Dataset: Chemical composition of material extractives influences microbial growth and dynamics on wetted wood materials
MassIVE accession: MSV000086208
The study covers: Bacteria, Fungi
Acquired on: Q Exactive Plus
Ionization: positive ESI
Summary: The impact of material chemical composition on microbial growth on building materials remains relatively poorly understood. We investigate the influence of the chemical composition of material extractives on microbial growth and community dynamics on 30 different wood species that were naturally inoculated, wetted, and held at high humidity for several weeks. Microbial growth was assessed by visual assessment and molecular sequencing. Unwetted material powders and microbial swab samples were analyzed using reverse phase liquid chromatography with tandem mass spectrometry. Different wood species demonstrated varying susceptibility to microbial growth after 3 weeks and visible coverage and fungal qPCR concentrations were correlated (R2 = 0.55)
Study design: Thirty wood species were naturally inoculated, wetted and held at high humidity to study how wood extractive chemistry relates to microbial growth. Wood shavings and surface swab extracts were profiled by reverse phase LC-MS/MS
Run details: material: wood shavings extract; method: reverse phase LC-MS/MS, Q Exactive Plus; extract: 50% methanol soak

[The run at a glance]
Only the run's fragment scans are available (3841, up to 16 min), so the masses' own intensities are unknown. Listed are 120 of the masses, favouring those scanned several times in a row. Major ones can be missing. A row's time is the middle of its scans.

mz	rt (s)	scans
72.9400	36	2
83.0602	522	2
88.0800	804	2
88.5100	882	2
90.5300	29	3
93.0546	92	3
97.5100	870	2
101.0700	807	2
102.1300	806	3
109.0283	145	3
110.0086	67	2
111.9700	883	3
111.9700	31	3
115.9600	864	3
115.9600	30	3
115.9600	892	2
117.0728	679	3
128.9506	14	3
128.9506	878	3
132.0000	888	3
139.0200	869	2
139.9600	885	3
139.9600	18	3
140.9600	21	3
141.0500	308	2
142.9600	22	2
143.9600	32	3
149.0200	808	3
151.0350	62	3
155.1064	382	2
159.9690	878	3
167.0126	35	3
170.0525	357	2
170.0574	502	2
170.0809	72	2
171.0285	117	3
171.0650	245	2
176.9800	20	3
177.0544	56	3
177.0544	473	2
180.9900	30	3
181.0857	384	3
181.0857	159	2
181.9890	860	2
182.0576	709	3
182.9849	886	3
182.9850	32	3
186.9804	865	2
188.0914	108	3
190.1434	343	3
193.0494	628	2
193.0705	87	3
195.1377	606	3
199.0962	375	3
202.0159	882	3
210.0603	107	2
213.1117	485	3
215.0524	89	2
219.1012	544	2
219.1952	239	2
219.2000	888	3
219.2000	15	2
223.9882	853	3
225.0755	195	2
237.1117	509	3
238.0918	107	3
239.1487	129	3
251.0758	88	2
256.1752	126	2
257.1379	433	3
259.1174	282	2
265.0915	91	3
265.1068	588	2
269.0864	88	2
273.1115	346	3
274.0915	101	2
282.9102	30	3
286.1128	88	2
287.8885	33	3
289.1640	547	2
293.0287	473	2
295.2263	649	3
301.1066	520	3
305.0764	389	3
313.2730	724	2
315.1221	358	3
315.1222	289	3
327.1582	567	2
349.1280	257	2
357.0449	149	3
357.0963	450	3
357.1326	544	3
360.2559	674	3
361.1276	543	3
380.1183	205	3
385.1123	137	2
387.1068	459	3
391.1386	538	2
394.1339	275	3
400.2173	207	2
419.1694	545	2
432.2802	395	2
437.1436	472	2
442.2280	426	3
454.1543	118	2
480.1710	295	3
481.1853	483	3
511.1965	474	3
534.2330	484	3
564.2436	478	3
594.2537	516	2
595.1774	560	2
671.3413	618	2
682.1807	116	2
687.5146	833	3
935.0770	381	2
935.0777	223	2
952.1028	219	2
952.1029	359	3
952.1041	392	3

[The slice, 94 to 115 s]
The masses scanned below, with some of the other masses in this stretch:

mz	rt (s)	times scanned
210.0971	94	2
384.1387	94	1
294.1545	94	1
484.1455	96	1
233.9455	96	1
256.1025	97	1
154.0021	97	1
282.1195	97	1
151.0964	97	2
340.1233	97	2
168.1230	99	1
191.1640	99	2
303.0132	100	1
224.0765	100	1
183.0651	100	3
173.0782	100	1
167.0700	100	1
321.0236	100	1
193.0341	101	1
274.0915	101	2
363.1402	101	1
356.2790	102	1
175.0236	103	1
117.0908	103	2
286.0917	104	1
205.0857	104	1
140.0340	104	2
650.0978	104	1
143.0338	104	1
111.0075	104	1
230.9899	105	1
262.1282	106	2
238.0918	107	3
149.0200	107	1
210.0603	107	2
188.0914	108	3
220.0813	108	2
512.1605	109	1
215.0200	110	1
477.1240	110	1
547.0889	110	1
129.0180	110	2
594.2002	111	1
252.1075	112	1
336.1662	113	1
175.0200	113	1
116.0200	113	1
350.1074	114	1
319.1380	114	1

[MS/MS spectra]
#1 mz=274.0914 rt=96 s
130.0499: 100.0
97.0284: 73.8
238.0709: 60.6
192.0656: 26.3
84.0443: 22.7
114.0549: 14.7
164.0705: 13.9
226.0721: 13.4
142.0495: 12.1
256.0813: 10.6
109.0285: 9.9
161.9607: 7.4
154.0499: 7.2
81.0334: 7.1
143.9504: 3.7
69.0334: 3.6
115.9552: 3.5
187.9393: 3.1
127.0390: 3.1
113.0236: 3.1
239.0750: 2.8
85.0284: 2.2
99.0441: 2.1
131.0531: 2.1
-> The ion is C11H16NO7+. (p = 0.99). Likely class: Carboxylic acids and derivatives.
Chance of each structure for C11H17NO8 [M+H-H2O]+: N-Fructosyl pyroglutamate, O=C(O)C1CCC(=O)N1CC1(O)OC(CO)C(O)C1O (12%); O=C(O)C1CCC(=O)N1CC1(O)OCC(O)C(O)C1O (7%); O=C(CN1C(=O)CCC1C(=O)O)C(O)C(O)C(O)CO (4%); other (77%)
Peak assignments: 256.0813 C11H14NO6+; 238.0709 C11H12NO5+; 192.0656 C10H10NO3+; 164.0705 C9H10NO2+; 154.0499 C7H8NO3+; 142.0495 C6H8NO3+; 130.0499 C5H8NO3+; 114.0549 C5H8NO2+; 109.0285 C6H5O2+; 97.0284 C5H5O2+; 84.0443 C4H6NO+; 81.0334 C5H5O+

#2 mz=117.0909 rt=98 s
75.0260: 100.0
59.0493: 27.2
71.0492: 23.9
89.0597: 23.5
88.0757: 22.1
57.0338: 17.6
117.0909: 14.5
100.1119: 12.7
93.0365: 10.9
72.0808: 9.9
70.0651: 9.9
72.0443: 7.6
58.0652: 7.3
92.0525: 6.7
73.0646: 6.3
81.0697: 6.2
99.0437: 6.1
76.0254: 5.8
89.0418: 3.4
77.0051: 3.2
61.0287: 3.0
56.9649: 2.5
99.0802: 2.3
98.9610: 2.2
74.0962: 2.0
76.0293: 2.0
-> Ion formula probably C6H13O2+. This scan alone may not settle the call.

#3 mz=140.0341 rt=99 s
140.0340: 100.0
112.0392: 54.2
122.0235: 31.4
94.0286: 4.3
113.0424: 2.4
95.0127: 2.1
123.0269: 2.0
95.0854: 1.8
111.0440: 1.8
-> Likely formula C6H5NO3 ([M+H]+, ion C6H6NO3+). (p = 1.00).
Chance of each structure for C6H5NO3 [M+H]+: 5-Hydroxypicolinic acid, O=C(O)c1ccc(O)cn1 (16%); 2-oxo-3H-pyridine-6-carboxylic acid, O=C1CC=CC(C(=O)O)=N1 (3%); other (81%)
Peak assignments: 140.0340 precursor; 122.0235 C6H4NO2+; 112.0392 C5H6NO2+; 94.0286 C5H4NO+

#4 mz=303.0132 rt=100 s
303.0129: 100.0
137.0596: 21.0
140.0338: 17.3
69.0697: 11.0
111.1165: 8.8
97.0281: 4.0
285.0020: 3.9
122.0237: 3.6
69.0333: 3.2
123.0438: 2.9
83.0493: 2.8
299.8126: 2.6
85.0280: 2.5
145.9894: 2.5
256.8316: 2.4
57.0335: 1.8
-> Losses from the precursor: H2O to 285.0020. Small ions: 140.0338 C6H6NO3+, 85.0280 C4H5O2+, 83.0493 C5H7O+, 69.0697 C5H9+, 57.0335 C3H5O+.

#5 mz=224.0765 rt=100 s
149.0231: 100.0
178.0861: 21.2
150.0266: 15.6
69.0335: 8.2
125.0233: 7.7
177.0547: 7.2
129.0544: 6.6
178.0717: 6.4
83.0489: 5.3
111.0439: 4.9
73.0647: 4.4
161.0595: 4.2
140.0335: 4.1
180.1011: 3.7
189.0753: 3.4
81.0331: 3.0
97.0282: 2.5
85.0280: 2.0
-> Not annotated.

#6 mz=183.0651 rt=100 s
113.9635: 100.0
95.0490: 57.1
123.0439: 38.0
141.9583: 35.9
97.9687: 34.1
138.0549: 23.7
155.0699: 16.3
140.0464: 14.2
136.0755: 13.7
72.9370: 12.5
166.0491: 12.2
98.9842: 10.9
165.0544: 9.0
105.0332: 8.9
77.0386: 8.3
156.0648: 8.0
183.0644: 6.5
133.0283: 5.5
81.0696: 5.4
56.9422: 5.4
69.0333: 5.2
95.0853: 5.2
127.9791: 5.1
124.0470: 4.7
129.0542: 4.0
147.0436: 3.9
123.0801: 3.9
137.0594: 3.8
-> Likely formula C9H10O4 ([M+H]+, ion C9H11O4+). Some main peaks are unassigned, so the spectrum may be mixed.

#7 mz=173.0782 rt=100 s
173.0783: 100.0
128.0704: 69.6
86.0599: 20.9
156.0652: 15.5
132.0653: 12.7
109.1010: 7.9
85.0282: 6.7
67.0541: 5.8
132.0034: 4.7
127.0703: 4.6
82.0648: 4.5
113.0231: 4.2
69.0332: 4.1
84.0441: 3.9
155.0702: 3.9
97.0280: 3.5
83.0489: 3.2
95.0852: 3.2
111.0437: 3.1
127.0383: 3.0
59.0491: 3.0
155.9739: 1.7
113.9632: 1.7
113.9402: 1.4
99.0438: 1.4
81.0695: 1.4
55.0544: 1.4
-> The ion is C6H14NaO4+. Another ion of the same compound would help confirm this. Some main peaks are unassigned, so the spectrum may be mixed.

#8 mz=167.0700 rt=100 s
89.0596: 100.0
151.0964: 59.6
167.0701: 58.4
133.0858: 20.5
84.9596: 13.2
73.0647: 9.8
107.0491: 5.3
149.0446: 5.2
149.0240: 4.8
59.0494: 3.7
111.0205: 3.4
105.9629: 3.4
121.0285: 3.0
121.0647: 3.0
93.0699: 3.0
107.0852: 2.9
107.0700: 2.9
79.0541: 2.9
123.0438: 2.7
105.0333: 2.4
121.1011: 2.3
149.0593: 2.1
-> Likely formula C9H10O3 ([M+H]+, ion C9H11O3+).

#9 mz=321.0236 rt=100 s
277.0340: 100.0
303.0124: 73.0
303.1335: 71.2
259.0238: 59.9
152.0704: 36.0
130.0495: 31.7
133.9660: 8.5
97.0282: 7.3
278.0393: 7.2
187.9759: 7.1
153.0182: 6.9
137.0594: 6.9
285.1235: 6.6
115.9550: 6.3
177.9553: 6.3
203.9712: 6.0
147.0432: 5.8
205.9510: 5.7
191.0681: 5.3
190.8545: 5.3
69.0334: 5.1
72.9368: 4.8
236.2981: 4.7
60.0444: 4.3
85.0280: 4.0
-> Losses from the precursor: H2O to 303.0124, CO2 to 277.0340. Small ions: 130.0495 C5H8NO3+.

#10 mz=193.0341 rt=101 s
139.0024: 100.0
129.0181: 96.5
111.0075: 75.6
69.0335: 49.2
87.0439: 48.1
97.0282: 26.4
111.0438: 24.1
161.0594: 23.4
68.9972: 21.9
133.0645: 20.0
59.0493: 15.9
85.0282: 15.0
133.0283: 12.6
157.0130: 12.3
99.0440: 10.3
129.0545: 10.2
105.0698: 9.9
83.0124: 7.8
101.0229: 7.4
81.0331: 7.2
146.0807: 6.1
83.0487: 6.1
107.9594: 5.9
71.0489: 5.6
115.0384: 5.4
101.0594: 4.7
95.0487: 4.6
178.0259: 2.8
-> Likely formula C6H8O7 ([M+H]+, ion C6H9O7+). (p = 0.95).
Chance of each structure for C6H8O7 [M+H]+: Citric acid, O=C(O)CC(O)(CC(=O)O)C(=O)O (47%); 2-(dioxiran-3-ylmethyl)-2-hydroxybutanedioic acid, O=C(O)CC(O)(CC1OO1)C(=O)O (6%); 2-[(3R)-3,5,5-trihydroxy-2-oxooxolan-3-yl]acetic acid, O=C(O)CC1(O)CC(O)(O)OC1=O (3%); other (44%)
Peak assignments: 157.0130 C6H5O5+; 129.0181 C5H5O4+; 115.0384 C5H7O3+; 111.0075 C5H3O3+; 101.0229 C4H5O3+; 97.0282 C5H5O2+; 87.0439 C4H7O2+; 85.0282 C4H5O2+; 83.0124 C4H3O2+; 81.0331 C5H5O+; 71.0489 C4H7O+; 69.0335 C4H5O+; 68.9972 C3HO2+; 59.0493 C3H7O+

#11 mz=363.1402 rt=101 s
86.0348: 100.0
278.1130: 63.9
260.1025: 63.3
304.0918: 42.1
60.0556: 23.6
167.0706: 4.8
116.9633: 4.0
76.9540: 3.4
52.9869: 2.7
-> Unknown.

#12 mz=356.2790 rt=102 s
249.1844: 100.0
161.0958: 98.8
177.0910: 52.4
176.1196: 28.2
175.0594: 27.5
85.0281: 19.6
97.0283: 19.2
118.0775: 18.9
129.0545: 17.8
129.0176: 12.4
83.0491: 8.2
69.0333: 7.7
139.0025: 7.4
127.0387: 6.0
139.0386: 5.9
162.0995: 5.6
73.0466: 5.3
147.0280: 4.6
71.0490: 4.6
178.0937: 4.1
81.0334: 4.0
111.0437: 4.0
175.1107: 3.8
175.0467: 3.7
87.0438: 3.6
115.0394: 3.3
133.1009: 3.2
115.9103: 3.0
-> Ion formula probably C20H38NO4+. (p = 0.78).
Peak assignments: 177.0910 C11H13O2+; 176.1196 C12H16O+•; 161.0958 C11H13O+; 139.0386 C7H7O3+; 129.0545 C6H9O3+; 129.0176 C5H5O4+; 127.0387 C6H7O3+; 118.0775 C9H10+•; 111.0437 C6H7O2+; 97.0283 C5H5O2+; 85.0281 C4H5O2+; 83.0491 C5H7O+; 81.0334 C5H5O+; 71.0490 C4H7O+; 69.0333 C4H5O+

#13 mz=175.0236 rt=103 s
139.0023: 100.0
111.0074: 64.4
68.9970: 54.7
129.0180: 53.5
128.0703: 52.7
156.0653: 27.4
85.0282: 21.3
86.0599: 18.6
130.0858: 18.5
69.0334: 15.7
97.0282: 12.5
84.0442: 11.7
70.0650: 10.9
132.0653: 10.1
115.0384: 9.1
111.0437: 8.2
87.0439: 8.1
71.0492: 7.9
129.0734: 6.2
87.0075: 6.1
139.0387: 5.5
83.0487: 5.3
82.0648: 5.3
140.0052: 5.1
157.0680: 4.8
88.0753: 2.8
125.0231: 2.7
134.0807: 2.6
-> Losses from the precursor: 2 H2O to 139.0023, CH2O2 to 129.0180, CH2O2 + H2O to 111.0074. Small ions: 115.0384 C5H7O3+, 111.0074 C5H3O3+, 87.0439 C4H7O2+, 87.0075 C3H3O3+, 85.0282 C4H5O2+, 71.0492 C4H7O+.

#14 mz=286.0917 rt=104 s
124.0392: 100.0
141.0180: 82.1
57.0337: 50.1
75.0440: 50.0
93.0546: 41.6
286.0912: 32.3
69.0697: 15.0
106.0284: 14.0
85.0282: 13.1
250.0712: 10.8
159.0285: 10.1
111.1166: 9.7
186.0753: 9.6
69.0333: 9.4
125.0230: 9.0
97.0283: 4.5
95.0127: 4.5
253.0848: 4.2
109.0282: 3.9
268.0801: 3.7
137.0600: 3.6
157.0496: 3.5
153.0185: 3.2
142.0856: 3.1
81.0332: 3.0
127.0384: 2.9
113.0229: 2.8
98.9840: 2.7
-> The ion is C12H16NO7+. (p = 1.00).
Chance of each structure for C12H15NO7 [M+H]+: O=CC(O)C(O)C(O)C(O)COC(=O)c1ccncc1 (11%); other (89%)
Peak assignments: 286.0912 precursor; 250.0712 C12H12NO5+; 186.0753 C8H12NO4+; 159.0285 C6H7O5+; 141.0180 C6H5O4+; 125.0230 C6H5O3+; 124.0392 C6H6NO2+; 106.0284 C6H4NO+; 97.0283 C5H5O2+; 95.0127 C5H3O2+; 93.0546 C3H9O3+; 85.0282 C4H5O2+; 75.0440 C3H7O2+; 69.0697 C5H9+; 69.0333 C4H5O+; 57.0337 C3H5O+

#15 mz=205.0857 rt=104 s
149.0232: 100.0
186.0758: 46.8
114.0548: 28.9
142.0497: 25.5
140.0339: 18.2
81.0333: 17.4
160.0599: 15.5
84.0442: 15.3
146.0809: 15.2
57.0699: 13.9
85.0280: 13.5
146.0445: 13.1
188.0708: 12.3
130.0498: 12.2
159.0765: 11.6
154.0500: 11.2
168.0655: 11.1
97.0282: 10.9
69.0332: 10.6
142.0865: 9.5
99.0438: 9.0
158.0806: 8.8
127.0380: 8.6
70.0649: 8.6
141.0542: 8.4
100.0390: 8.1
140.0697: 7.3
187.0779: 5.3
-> The ion is C12H13O3+. Some main peaks are unassigned, so the spectrum may be mixed.

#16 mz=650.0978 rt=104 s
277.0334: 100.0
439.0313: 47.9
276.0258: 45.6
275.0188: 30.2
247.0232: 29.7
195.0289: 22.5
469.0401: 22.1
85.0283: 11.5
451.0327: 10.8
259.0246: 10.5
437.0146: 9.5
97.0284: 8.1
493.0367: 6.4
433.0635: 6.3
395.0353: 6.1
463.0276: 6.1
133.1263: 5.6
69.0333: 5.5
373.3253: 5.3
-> The ion is C27H24NO18+. (p = 0.99). Likely class: Tannins.
Peak assignments: 493.0367 C24H13O12+; 469.0401 C22H13O12+; 451.0327 C15H15O16+; 277.0334 C13H9O7+; 276.0258 C13H8O7+•; 275.0188 C13H7O7+; 259.0246 C13H7O6+; 247.0232 C12H7O6+; 195.0289 C9H7O5+; 97.0284 C5H5O2+; 85.0283 C4H5O2+; 69.0333 C4H5O+

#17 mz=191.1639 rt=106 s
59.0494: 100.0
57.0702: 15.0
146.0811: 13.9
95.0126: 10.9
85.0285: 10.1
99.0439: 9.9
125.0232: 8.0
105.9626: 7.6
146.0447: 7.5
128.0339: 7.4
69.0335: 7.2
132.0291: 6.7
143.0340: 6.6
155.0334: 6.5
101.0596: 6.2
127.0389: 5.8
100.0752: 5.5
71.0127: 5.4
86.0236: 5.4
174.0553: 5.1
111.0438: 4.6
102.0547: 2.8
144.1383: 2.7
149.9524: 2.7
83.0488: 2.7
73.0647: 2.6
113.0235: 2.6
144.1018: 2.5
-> Likely formula C10H22O3 ([M+H]+, ion C10H23O3+). (p = 0.80).
Peak assignments: 101.0596 C5H9O2+; 69.0335 C4H5O+; 59.0494 C3H7O+; 57.0702 C4H9+

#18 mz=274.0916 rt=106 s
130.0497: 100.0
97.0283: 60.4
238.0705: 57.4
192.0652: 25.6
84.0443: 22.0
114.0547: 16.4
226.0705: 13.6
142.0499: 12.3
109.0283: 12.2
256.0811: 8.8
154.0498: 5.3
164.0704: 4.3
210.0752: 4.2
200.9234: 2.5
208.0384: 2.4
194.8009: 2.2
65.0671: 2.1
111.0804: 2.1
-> The ion is C11H16NO7+. (p = 0.99). Likely class: Carboxylic acids and derivatives.
Chance of each structure for C11H17NO8 [M+H-H2O]+: N-Fructosyl pyroglutamate, O=C(O)C1CCC(=O)N1CC1(O)OC(CO)C(O)C1O (12%); O=C(O)C1CCC(=O)N1CC1(O)OCC(O)C(O)C1O (7%); O=C(CN1C(=O)CCC1C(=O)O)C(O)C(O)C(O)CO (4%); other (77%)
Peak assignments: 256.0811 C11H14NO6+; 238.0705 C11H12NO5+; 226.0705 C10H12NO5+; 210.0752 C10H12NO4+; 192.0652 C10H10NO3+; 164.0704 C9H10NO2+; 154.0498 C7H8NO3+; 142.0499 C6H8NO3+; 130.0497 C5H8NO3+; 114.0547 C5H8NO2+; 109.0283 C6H5O2+; 97.0283 C5H5O2+; 84.0443 C4H6NO+

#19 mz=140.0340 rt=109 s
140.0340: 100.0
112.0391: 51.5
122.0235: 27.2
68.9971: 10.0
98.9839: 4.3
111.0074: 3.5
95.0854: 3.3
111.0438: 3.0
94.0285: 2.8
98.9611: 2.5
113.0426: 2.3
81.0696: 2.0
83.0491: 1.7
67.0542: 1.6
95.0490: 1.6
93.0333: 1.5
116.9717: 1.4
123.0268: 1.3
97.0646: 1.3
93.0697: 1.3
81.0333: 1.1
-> Likely formula C6H5NO3 ([M+H]+, ion C6H6NO3+). (p = 0.99).
Chance of each structure for C6H5NO3 [M+H]+: 5-Hydroxypicolinic acid, O=C(O)c1ccc(O)cn1 (16%); 2-oxo-3H-pyridine-6-carboxylic acid, O=C1CC=CC(C(=O)O)=N1 (3%); other (81%)
Peak assignments: 140.0340 precursor; 122.0235 C6H4NO2+; 112.0391 C5H6NO2+; 111.0074 C5H3O3+; 94.0285 C5H4NO+; 68.9971 C3HO2+

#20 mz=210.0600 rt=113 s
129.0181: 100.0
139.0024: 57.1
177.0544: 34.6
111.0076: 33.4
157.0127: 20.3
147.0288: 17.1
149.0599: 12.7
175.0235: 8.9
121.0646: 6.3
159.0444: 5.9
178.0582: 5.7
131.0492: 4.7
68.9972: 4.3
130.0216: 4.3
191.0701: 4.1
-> [M+NH4]+ of C6H8O7, probably Citric acid, O=C(O)CC(O)(CC(=O)O)C(=O)O. (p = 0.80). Likely class: Carboxylic acids and derivatives.
Chance of each structure for C6H8O7 [M+NH4]+: Citric acid, O=C(O)CC(O)(CC(=O)O)C(=O)O (80%); other (20%)
Peak assignments: 175.0235 C6H7O6+; 157.0127 C6H5O5+; 147.0288 C5H7O5+; 129.0181 C5H5O4+; 111.0076 C5H3O3+; 68.9972 C3HO2+

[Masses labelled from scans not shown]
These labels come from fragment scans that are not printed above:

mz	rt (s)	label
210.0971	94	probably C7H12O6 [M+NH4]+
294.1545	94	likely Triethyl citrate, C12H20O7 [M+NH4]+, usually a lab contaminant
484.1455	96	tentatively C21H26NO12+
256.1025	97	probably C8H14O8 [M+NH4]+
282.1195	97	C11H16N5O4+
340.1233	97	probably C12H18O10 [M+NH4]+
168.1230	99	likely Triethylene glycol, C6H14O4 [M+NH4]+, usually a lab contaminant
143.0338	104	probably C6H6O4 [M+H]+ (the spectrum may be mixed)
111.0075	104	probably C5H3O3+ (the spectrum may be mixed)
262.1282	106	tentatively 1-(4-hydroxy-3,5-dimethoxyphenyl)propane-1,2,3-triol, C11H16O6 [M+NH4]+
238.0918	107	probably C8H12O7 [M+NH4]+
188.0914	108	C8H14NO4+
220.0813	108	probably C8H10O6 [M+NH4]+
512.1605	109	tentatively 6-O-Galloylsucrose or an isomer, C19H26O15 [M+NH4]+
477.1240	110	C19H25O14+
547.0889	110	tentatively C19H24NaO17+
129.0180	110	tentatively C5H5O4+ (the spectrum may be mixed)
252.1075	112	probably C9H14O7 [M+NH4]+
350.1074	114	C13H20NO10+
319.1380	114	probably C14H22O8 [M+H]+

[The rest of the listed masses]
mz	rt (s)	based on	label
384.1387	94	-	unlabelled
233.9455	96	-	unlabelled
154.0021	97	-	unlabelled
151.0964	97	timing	probably [M+H]+ of the molecule that gives 168.1230 (likely Triethylene glycol), usually a lab contaminant
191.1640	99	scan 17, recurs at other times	probably C10H22O3 [M+H]+ (perhaps background, or a peak's tail)
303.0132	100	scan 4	unlabelled
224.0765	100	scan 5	unlabelled
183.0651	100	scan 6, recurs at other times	probably C9H10O4 [M+H]+ (the spectrum may be mixed) (perhaps background, or a peak's tail)
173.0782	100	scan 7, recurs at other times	probably C6H14NaO4+ (the spectrum may be mixed) (perhaps background, or a peak's tail)
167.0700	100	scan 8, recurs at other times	probably C9H10O3 [M+H]+ (perhaps background, or a peak's tail)
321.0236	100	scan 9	unlabelled
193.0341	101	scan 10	probably C6H8O7 [M+H]+
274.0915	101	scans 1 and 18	C11H16NO7+
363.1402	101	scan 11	unlabelled
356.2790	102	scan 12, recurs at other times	tentatively C20H38NO4+ (perhaps background, or a peak's tail)
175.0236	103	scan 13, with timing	probably [M+H-H2O]+ of the molecule that gives 210.0603 (likely Citric acid)
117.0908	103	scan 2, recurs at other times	tentatively C6H13O2+ (perhaps background, or a peak's tail)
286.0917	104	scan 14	C12H16NO7+
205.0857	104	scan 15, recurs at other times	probably C12H13O3+ (the spectrum may be mixed) (perhaps background, or a peak's tail)
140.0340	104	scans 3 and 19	probably C6H5NO3 [M+H]+
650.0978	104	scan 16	C27H24NO18+
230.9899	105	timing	probably [M+K]+ of the molecule that gives 210.0603 (likely Citric acid)
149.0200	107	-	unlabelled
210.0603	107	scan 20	likely Citric acid, C6H8O7 [M+NH4]+
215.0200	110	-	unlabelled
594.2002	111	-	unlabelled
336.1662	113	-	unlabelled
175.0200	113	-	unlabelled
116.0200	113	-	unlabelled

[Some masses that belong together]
- At 99 s, 2 masses probably come from one molecule, likely Triethylene glycol (C6H14O4), usually a lab contaminant: 168.1230 [M+NH4]+ and 151.0964 [M+H]+.
- At 107 s, 3 masses probably come from one molecule, likely Citric acid (C6H8O7): 210.0603 [M+NH4]+, 230.9899 [M+K]+ and 175.0236 [M+H-H2O]+.